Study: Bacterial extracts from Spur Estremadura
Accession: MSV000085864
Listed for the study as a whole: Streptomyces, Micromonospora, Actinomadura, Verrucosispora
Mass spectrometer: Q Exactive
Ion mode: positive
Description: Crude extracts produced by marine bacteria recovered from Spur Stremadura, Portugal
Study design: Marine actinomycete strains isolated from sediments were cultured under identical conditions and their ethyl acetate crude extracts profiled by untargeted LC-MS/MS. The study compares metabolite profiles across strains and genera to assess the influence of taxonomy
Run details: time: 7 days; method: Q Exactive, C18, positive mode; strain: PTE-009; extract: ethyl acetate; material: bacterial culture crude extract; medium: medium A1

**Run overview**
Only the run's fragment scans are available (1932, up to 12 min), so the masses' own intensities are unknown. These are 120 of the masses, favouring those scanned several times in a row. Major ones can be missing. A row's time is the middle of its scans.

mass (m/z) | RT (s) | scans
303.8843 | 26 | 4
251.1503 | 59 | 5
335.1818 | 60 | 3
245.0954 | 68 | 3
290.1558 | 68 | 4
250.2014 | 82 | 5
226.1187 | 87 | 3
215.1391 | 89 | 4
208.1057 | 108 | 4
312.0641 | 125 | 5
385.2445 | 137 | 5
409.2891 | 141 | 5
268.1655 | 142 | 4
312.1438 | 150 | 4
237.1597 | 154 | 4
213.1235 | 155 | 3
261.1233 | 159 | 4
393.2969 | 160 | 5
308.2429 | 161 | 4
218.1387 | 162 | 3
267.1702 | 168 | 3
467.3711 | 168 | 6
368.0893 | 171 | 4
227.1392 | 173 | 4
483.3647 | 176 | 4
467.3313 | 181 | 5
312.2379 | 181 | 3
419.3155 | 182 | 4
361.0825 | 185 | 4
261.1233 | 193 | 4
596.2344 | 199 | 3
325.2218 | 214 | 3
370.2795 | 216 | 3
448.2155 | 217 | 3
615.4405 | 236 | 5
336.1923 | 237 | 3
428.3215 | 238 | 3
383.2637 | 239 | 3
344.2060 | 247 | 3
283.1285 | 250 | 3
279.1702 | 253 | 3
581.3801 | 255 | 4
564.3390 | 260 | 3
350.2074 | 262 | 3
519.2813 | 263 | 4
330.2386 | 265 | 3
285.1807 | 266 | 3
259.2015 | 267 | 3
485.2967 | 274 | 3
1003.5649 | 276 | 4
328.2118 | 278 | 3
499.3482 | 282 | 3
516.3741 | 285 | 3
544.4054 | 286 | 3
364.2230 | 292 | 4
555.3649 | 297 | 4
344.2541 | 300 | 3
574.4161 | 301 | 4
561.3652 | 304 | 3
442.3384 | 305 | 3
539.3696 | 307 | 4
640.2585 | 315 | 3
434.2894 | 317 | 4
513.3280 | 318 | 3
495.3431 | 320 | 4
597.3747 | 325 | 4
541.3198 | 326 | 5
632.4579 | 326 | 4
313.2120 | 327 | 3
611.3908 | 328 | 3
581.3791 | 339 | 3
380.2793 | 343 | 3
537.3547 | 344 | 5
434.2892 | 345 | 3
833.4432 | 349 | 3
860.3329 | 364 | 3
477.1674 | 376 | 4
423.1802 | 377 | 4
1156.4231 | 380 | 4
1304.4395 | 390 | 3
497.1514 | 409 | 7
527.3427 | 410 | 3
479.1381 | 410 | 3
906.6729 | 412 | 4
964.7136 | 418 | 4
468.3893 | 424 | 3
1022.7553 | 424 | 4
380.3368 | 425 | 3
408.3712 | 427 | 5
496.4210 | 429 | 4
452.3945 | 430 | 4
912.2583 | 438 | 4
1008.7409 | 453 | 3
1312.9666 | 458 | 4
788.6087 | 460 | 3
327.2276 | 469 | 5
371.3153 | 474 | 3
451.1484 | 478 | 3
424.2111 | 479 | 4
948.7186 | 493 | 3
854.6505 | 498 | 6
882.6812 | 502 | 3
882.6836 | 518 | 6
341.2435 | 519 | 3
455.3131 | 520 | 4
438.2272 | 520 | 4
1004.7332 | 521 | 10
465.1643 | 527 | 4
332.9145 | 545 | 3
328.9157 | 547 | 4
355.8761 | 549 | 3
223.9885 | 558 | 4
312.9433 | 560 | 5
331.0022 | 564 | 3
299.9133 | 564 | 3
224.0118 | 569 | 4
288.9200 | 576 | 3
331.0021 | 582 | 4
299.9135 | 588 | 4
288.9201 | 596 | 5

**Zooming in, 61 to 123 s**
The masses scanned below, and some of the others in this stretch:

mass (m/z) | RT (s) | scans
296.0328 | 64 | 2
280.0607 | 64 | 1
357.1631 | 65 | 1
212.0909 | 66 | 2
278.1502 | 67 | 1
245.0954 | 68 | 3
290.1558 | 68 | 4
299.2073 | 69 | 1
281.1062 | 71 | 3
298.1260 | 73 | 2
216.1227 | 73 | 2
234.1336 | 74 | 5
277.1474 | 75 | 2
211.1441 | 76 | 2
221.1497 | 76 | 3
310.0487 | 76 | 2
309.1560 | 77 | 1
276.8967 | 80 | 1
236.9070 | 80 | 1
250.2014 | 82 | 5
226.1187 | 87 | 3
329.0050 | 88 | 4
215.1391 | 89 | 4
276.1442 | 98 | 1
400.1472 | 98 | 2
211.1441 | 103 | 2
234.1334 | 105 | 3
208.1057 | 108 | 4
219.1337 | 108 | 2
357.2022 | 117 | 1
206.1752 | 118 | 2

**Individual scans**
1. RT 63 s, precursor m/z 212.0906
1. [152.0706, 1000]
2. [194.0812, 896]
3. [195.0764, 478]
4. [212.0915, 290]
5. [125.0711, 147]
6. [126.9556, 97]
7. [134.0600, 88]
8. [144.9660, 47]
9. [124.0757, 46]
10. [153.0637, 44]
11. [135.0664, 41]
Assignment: Likely formula C10H13NO4 ([M+H]+, ion C10H14NO4+).
Annotated peaks:
- 124.0757 C7H10NO+ loss of C3H4O3
- 134.0600 C8H8NO+ loss of C2H6O3
- 135.0664 C5H11O4+ loss of C5H3N
- 152.0706 C8H10NO2+ loss of C2H4O2
- 194.0812 C10H12NO3+ loss of H2O
- 212.0915 precursor
Ranked candidates for C10H13NO4 [M+H]+:
- CC(=O)OCc1c(CO)cnc(C)c1O: 0.08
- CC(=O)OCc1cnc(C)c(O)c1CO (in silico): 0.03
- other: 0.89

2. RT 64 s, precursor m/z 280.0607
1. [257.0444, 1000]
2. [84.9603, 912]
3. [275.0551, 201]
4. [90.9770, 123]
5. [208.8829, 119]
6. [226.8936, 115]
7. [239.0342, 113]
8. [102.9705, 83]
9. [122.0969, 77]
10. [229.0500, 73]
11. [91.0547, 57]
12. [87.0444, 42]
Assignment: Reads as calcium adduct ion (CaC10H14N3O4+).

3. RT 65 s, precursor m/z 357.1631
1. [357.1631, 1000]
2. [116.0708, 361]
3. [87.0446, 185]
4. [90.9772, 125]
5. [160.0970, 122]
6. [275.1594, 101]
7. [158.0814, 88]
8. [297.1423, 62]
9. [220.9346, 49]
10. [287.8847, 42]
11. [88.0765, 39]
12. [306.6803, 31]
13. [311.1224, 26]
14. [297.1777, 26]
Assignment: Precursor loses C2H4O2 to 297.1423. Small ions: 116.0708 C5H10NO2+, 88.0765 C4H10NO+, 87.0446 C4H7O2+. Formula: undetermined. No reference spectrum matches.

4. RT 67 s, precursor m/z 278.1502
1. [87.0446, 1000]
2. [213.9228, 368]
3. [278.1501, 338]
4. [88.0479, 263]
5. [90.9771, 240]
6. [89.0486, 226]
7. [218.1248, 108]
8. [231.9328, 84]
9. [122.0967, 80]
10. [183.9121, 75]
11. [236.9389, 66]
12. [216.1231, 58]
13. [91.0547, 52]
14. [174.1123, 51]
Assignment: Best ion formula, uncertain: C12H22NO6+. What was isolated is the M+2 isotope of that ion.

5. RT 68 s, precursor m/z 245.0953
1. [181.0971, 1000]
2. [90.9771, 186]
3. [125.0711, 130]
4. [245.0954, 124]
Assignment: Likely formula C10H16N2O3S ([M+H]+, ion C10H17N2O3S+). Likely class: Carboxylic acids and derivatives.
Annotated peaks:
- 125.0711 C6H9N2O+
- 181.0971 C9H13N2O2+ loss of CH4OS
- 245.0954 precursor
Ranked candidates for C10H16N2O3S [M+H]+:
- Cyclo(L-Pro-OMet), C[S+]([O-])CCC1NC(=O)C2CCCN2C1=O: 0.24
- other: 0.76

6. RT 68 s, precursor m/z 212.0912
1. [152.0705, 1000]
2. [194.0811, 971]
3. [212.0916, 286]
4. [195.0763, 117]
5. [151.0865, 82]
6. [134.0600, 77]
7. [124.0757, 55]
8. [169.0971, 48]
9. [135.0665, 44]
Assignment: Likely formula C10H13NO4 ([M+H]+, ion C10H14NO4+).
Annotated peaks:
- 124.0757 C7H10NO+ loss of C3H4O3
- 134.0600 C8H8NO+ loss of C2H6O3
- 135.0665 C5H11O4+ loss of C5H3N
- 152.0705 C8H10NO2+ loss of C2H4O2
- 194.0811 C10H12NO3+ loss of H2O
- 212.0916 precursor
Ranked candidates for C10H13NO4 [M+H]+:
- CC(=O)OCc1c(CO)cnc(C)c1O: 0.08
- CC(=O)OCc1cnc(C)c(O)c1CO (in silico): 0.03
- other: 0.89

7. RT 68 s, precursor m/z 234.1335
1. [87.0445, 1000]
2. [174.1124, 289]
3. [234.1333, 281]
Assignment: [M+H]+ of C10H19NO5; best candidate, uncertain: 2-[2-acetyloxyethyl(2-hydroxyethyl)amino]ethyl acetate, CC(=O)OCCN(CCO)CCOC(C)=O. Likely class: Carboxylic acids and derivatives.
Annotated peaks:
- 87.0445 C4H7O2+
- 174.1124 C8H16NO3+ loss of C2H4O2
- 234.1333 precursor
Ranked candidates for C10H19NO5 [M+H]+:
- 2-[2-acetyloxyethyl(2-hydroxyethyl)amino]ethyl acetate, CC(=O)OCCN(CCO)CCOC(C)=O: 0.64
- other: 0.36

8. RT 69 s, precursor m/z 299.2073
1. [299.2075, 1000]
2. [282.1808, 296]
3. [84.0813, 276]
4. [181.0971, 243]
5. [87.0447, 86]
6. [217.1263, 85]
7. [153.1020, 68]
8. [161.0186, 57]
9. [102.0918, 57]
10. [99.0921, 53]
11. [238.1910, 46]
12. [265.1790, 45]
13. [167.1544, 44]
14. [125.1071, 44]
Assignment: Precursor loses NH3 to 282.1808. Formula candidates: C14H27N4O3+ 0.68. If right, neutral C14H26N4O3, [M+H]+. If C14H27N4O3+: fragment formulas: 282.1808 C14H24N3O3+, 238.1910 C13H24N3O+, 181.0971 C9H13N2O2+, 167.1544 C10H19N2+, 153.1020 C8H13N2O+, 125.1071 C7H13N2+, 102.0918 C5H12NO+, 99.0921 C5H11N2+, 87.0447 C4H7O2+, 84.0813 C5H10N+. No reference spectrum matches.

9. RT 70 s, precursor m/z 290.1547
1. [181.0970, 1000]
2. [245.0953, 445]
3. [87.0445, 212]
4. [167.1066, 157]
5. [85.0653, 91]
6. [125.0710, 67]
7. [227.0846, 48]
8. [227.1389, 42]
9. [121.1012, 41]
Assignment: Best ion formula, uncertain: C12H24N3O3S+.
Annotated peaks:
- 85.0653 C5H9O+
- 87.0445 C4H7O2+
- 121.1012 C9H13+
- 125.0710 C6H9N2O+
- 167.1066 C10H15O2+
- 181.0970 C9H13N2O2+
- 227.0846 C10H15N2O2S+
- 227.1389 C11H19N2O3+ loss of CH5NS
- 245.0953 C10H17N2O3S+ loss of C2H7N

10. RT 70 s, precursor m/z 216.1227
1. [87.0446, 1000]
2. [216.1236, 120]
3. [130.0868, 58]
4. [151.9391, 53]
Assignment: The ion is C10H18NO4+.
Annotated peaks:
- 87.0446 C4H7O2+
- 130.0868 C6H12NO2+ loss of C4H6O2
- 216.1236 precursor

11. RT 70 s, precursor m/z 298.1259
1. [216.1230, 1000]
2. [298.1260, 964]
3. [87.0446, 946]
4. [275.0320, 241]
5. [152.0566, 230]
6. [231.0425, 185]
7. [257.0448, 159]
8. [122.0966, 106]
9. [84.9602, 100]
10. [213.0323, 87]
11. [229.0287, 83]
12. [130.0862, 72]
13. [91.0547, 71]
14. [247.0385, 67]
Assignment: Likely 2-[bis(2-acetyloxyethyl)amino]ethyl acetate, CC(=O)OCCN(CCOC(C)=O)CCOC(C)=O (C12H21NO6, [M+Na]+).
Annotated peaks:
- 87.0446 C4H7O2+
- 91.0547 C7H7+
- 122.0966 C8H12N+
- 130.0862 C6H12NO2+
- 152.0566 C4H10NO5+
- 298.1260 precursor
Ranked candidates for C12H21NO6 [M+Na]+:
- 2-[bis(2-acetyloxyethyl)amino]ethyl acetate, CC(=O)OCCN(CCOC(C)=O)CCOC(C)=O: 0.73
- other: 0.27

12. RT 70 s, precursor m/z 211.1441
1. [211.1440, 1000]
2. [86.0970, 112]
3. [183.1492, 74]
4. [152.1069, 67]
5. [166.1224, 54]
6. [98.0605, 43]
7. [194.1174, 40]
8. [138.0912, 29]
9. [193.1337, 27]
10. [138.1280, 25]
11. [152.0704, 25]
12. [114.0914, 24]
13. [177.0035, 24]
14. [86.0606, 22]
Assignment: The ion is C11H19N2O2+.
Annotated peaks:
- 86.0606 C4H8NO+
- 86.0970 C5H12N+
- 98.0605 C5H8NO+
- 114.0914 C6H12NO+ loss of C5H7NO
- 138.0912 C8H12NO+ loss of C3H7NO
- 138.1280 C9H16N+ loss of C2H3NO2
- 152.0704 C8H10NO2+ loss of C3H9N
- 152.1069 C9H14NO+ loss of C2H5NO
- 166.1224 C10H16NO+ loss of CH3NO
- 183.1492 C10H19N2O+ loss of CO
- 193.1337 C11H17N2O+ loss of H2O
- 194.1174 C11H16NO2+ loss of NH3
- 211.1440 precursor
Ranked candidates for C11H18N2O2 [M+H]+:
- Cyclo(proline-leucine), CC(C)CC1NC(=O)C2CCCN2C1=O: 0.08
- CCCCC1NC(=O)C2CCCN2C1=O: 0.04
- other: 0.88

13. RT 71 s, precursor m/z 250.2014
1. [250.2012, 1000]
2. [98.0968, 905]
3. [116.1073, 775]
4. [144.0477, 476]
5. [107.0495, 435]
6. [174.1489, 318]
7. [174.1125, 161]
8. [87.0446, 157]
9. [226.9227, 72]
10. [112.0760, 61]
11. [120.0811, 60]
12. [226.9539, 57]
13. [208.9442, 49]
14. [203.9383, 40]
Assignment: Best ion formula, uncertain: C12H28NO4+.
Annotated peaks:
- 87.0446 C4H7O2+
- 98.0968 C6H12N+
- 107.0495 C7H7O+
- 112.0760 C6H10NO+
- 116.1073 C6H14NO+
- 120.0811 C8H10N+
- 174.1489 C9H20NO2+ loss of C3H8O2
- 250.2012 precursor

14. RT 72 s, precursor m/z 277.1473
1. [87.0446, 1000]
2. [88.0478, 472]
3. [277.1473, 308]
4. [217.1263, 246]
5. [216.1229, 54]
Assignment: Best ion formula, uncertain: C12H22NO6+. Likely class: Carboxylic acids and derivatives. What was isolated is the M+1 isotope of that ion.

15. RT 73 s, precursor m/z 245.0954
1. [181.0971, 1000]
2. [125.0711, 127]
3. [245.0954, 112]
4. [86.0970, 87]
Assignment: Likely formula C10H16N2O3S ([M+H]+, ion C10H17N2O3S+). Likely class: Carboxylic acids and derivatives.
Annotated peaks:
- 86.0970 C5H12N+
- 125.0711 C6H9N2O+
- 181.0971 C9H13N2O2+ loss of CH4OS
- 245.0954 precursor
Ranked candidates for C10H16N2O3S [M+H]+:
- Cyclo(L-Pro-OMet), C[S+]([O-])CCC1NC(=O)C2CCCN2C1=O: 0.50
- other: 0.50

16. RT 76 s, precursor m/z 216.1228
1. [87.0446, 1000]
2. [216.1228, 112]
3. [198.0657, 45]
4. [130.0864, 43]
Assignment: The ion is C10H18NO4+.
Annotated peaks:
- 87.0446 C4H7O2+
- 130.0864 C6H12NO2+ loss of C4H6O2
- 216.1228 precursor

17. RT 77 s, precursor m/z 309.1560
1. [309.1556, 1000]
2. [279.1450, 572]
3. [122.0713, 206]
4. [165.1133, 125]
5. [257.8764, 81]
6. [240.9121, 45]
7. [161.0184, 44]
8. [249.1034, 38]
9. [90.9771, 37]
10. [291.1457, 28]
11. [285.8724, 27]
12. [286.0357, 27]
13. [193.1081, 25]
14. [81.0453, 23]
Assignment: Best ion formula, uncertain: C14H21N4O4+. This scan alone may not settle the call.
Annotated peaks:
- 81.0453 C4H5N2+
- 122.0713 C6H8N3+
- 193.1081 C9H13N4O+
- 279.1450 C13H19N4O3+ loss of CH2O
- 291.1457 C14H19N4O3+ loss of H2O
- 309.1556 precursor

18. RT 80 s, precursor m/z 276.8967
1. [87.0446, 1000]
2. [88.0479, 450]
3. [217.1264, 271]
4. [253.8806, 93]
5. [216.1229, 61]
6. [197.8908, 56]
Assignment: Likely inorganic or metal-containing ion. This scan alone may not settle the call.

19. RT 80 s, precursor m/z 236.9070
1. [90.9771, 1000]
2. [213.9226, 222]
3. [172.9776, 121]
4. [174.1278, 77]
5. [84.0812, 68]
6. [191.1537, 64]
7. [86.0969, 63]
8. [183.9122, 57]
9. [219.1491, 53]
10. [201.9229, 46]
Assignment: Likely inorganic or metal-containing ion.

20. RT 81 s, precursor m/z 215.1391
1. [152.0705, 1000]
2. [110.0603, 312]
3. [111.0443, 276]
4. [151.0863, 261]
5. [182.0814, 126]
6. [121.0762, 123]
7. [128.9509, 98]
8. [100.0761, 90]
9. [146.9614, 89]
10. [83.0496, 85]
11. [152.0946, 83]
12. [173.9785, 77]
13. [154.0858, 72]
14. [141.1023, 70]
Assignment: The ion is C10H19N2O3+.
Annotated peaks:
- 83.0496 C5H7O+
- 100.0761 C5H10NO+
- 110.0603 C6H8NO+
- 111.0443 C6H7O2+
- 121.0762 C7H9N2+
- 141.1023 C7H13N2O+ loss of C3H6O2
- 151.0863 C8H11N2O+
- 152.0705 C8H10NO2+
- 154.0858 C8H12NO2+ loss of C2H7NO

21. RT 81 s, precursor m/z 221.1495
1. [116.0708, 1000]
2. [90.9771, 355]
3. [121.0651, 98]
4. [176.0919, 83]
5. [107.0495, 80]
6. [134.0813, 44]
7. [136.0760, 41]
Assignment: Best ion formula, uncertain: C9H21N2O4+. Likely class: Carboxylic acids and derivatives.
Annotated peaks:
- 107.0495 C7H7O+
- 116.0708 C5H10NO2+
- 121.0651 C8H9O+
- 134.0813 C5H12NO3+ loss of C4H9NO
- 136.0760 C8H10NO+
- 176.0919 C7H14NO4+ loss of C2H7N

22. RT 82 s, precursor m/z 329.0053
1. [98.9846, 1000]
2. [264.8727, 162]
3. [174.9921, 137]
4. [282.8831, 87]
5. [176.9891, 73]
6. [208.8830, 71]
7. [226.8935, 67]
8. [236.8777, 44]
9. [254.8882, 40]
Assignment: Likely inorganic or metal-containing ion.

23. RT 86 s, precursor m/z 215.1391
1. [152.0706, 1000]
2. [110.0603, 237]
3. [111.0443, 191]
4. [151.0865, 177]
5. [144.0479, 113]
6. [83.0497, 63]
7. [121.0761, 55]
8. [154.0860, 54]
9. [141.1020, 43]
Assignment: The ion is C10H19N2O3+.
Annotated peaks:
- 83.0497 C5H7O+
- 110.0603 C6H8NO+
- 111.0443 C6H7O2+
- 121.0761 C7H9N2+
- 141.1020 C7H13N2O+ loss of C3H6O2
- 151.0865 C8H11N2O+
- 152.0706 C8H10NO2+
- 154.0860 C8H12NO2+ loss of C2H7NO

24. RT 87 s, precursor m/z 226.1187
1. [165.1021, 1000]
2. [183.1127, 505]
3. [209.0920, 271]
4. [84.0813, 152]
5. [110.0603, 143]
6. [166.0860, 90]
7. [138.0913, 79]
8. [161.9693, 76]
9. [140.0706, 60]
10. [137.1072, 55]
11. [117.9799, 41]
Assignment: Best ion formula, uncertain: C10H16N3O3+.
Annotated peaks:
- 84.0813 C5H10N+
- 110.0603 C6H8NO+
- 137.1072 C8H13N2+ loss of C2H3NO3
- 138.0913 C8H12NO+ loss of C2H4N2O2
- 140.0706 C7H10NO2+ loss of C3H6N2O
- 165.1021 C9H13N2O+ loss of CH3NO2
- 166.0860 C9H12NO2+ loss of CH4N2O
- 183.1127 C9H15N2O2+ loss of HNCO
- 209.0920 C10H13N2O3+ loss of NH3

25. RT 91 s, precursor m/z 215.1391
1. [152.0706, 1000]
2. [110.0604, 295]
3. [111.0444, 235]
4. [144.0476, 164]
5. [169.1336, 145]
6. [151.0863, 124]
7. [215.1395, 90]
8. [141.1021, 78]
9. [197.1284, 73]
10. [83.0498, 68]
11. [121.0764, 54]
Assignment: The ion is C10H19N2O3+.
Annotated peaks:
- 83.0498 C5H7O+
- 110.0604 C6H8NO+
- 111.0444 C6H7O2+
- 121.0764 C7H9N2+
- 141.1021 C7H13N2O+ loss of C3H6O2
- 151.0863 C8H11N2O+
- 152.0706 C8H10NO2+
- 169.1336 C9H17N2O+ loss of CH2O2
- 197.1284 C10H17N2O2+ loss of H2O
- 215.1395 precursor

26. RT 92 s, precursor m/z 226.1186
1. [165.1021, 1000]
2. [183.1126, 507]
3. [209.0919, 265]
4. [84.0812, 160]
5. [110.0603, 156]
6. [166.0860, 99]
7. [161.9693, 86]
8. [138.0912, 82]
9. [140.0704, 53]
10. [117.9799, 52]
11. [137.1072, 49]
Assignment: Best ion formula, uncertain: C10H16N3O3+.
Annotated peaks:
- 84.0812 C5H10N+
- 110.0603 C6H8NO+
- 137.1072 C8H13N2+ loss of C2H3NO3
- 138.0912 C8H12NO+ loss of C2H4N2O2
- 140.0704 C7H10NO2+ loss of C3H6N2O
- 165.1021 C9H13N2O+ loss of CH3NO2
- 166.0860 C9H12NO2+ loss of CH4N2O
- 183.1126 C9H15N2O2+ loss of HNCO
- 209.0919 C10H13N2O3+ loss of NH3

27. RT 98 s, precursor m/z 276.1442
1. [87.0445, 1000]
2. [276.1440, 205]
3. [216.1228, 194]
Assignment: Likely 2-[bis(2-acetyloxyethyl)amino]ethyl acetate, CC(=O)OCCN(CCOC(C)=O)CCOC(C)=O (C12H21NO6, [M+H]+). Likely class: Carboxylic acids and derivatives.
Annotated peaks:
- 87.0445 C4H7O2+
- 216.1228 C10H18NO4+ loss of C2H4O2
- 276.1440 precursor
Ranked candidates for C12H21NO6 [M+H]+:
- 2-[bis(2-acetyloxyethyl)amino]ethyl acetate, CC(=O)OCCN(CCOC(C)=O)CCOC(C)=O: 0.76
- other: 0.24

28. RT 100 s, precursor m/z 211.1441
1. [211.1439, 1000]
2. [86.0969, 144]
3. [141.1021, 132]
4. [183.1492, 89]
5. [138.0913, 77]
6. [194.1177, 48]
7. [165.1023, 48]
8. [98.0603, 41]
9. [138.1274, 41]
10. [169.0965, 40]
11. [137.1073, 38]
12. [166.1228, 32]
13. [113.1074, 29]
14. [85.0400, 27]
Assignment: Likely formula C11H18N2O2 ([M+H]+, ion C11H19N2O2+).
Annotated peaks:
- 85.0400 C3H5N2O+
- 86.0969 C5H12N+
- 98.0603 C5H8NO+
- 113.1074 C6H13N2+ loss of C5H6O2
- 137.1073 C8H13N2+ loss of C3H6O2
- 138.0913 C8H12NO+ loss of C3H7NO
- 138.1274 C9H16N+ loss of C2H3NO2
- 141.1021 C7H13N2O+ loss of C4H6O
- 165.1023 C9H13N2O+ loss of C2H6O
- 166.1228 C10H16NO+ loss of CH3NO
- 169.0965 C8H13N2O2+ loss of C3H6
- 183.1492 C10H19N2O+ loss of CO
- 194.1177 C11H16NO2+ loss of NH3
- 211.1439 precursor
Ranked candidates for C11H18N2O2 [M+H]+:
- Cyclo(proline-leucine), CC(C)CC1NC(=O)C2CCCN2C1=O: 0.44
- 3-(2-methylpropylidene)-6-propan-2-ylpiperazine-2,5-dione, CC(C)C=C1NC(=O)C(C(C)C)NC1=O: 0.04
- 3-butan-2-yl-6-cyclopropylpiperazine-2,5-dione, CCC(C)C1NC(=O)C(C2CC2)NC1=O: 0.03
- other: 0.49

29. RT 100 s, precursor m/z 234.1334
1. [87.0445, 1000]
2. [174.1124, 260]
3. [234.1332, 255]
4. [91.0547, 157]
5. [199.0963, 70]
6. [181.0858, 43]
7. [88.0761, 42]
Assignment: [M+H]+ of C10H19NO5; best candidate, uncertain: 2-[2-acetyloxyethyl(2-hydroxyethyl)amino]ethyl acetate, CC(=O)OCCN(CCO)CCOC(C)=O. Likely class: Carboxylic acids and derivatives.
Annotated peaks:
- 87.0445 C4H7O2+
- 88.0761 C4H10NO+
- 91.0547 C7H7+
- 174.1124 C8H16NO3+ loss of C2H4O2
- 181.0858 C10H13O3+ loss of 2 H2O + NH3
- 199.0963 C10H15O4+ loss of H2O + NH3
- 234.1332 precursor
Ranked candidates for C10H19NO5 [M+H]+:
- 2-[2-acetyloxyethyl(2-hydroxyethyl)amino]ethyl acetate, CC(=O)OCCN(CCO)CCOC(C)=O: 0.63
- other: 0.37

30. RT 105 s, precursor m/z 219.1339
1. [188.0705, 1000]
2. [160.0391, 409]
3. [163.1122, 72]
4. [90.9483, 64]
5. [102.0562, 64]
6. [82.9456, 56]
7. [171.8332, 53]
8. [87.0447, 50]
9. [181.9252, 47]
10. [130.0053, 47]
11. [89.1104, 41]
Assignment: Small ions: 102.0562 C4H8NO2+, 87.0447 C4H7O2+. Formula: undetermined. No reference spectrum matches.

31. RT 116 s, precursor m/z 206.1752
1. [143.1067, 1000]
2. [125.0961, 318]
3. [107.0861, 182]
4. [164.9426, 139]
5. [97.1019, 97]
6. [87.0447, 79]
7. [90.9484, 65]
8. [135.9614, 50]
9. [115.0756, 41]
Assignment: Likely formula C10H20O3 ([M+NH4]+, ion C10H24NO3+).
Annotated peaks:
- 87.0447 C4H7O2+
- 97.1019 C7H13+
- 107.0861 C8H11+
- 125.0961 C8H13O+
- 143.1067 C8H15O2+

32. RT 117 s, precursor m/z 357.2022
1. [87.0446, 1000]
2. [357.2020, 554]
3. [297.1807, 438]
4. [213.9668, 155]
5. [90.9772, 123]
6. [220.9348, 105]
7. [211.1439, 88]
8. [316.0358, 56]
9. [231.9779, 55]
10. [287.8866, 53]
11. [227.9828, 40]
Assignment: Precursor loses C2H4O2 to 297.1807. Small ions: 87.0446 C4H7O2+. Formula candidates: C17H29N2O6+ 0.10. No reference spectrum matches.

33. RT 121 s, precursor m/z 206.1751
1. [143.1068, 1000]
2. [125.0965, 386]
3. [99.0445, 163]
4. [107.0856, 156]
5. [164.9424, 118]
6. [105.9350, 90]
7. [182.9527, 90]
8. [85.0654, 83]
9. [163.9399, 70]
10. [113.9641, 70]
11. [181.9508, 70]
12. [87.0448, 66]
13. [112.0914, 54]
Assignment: The ion is C10H24NO3+.
Annotated peaks:
- 85.0654 C5H9O+
- 87.0448 C4H7O2+
- 99.0445 C5H7O2+
- 107.0856 C8H11+
- 125.0965 C8H13O+
- 143.1068 C8H15O2+

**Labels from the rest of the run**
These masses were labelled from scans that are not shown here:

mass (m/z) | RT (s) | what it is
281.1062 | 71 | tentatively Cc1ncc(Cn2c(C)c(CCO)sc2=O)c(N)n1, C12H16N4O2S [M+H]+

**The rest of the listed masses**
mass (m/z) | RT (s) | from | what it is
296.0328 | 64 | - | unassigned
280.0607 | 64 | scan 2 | probably a calcium adduct ion
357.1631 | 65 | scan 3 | unassigned
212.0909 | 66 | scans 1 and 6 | probably C10H13NO4 [M+H]+
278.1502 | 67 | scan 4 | perhaps an isotope peak of C12H22NO6+
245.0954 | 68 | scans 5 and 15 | probably C10H16N2O3S [M+H]+
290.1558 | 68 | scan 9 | tentatively C12H24N3O3S+
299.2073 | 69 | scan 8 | unassigned
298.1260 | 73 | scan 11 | likely 2-[bis(2-acetyloxyethyl)amino]ethyl acetate, C12H21NO6 [M+Na]+, usually a lab contaminant
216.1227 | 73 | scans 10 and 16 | C10H18NO4+
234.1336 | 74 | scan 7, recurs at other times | tentatively 2-[2-acetyloxyethyl(2-hydroxyethyl)amino]ethyl acetate, C10H19NO5 [M+H]+ (perhaps background, or a peak's tail)
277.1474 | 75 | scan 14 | perhaps an isotope peak of C12H22NO6+
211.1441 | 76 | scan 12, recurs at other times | C11H19N2O2+ (perhaps background, or a peak's tail)
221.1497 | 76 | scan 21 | tentatively C9H21N2O4+
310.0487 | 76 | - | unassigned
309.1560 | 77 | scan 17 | tentatively C14H21N4O4+
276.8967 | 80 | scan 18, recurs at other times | probably an inorganic or metal-containing ion (perhaps background, or a peak's tail)
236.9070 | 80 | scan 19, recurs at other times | probably an inorganic or metal-containing ion (perhaps background, or a peak's tail)
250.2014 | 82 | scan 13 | tentatively C12H28NO4+
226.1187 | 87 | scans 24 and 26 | tentatively C10H16N3O3+
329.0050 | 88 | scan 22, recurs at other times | probably an inorganic or metal-containing ion (perhaps background, or a peak's tail)
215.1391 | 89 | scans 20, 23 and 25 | C10H19N2O3+
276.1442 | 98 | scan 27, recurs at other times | likely 2-[bis(2-acetyloxyethyl)amino]ethyl acetate, C12H21NO6 [M+H]+, usually a lab contaminant (perhaps background, or a peak's tail)
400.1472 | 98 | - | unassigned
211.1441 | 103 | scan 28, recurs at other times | probably C11H18N2O2 [M+H]+ (perhaps background, or a peak's tail)
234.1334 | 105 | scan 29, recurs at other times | tentatively 2-[2-acetyloxyethyl(2-hydroxyethyl)amino]ethyl acetate, C10H19NO5 [M+H]+ (perhaps background, or a peak's tail)
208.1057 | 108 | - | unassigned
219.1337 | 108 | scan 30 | unassigned
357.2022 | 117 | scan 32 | unassigned
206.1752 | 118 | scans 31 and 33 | probably C10H20O3 [M+NH4]+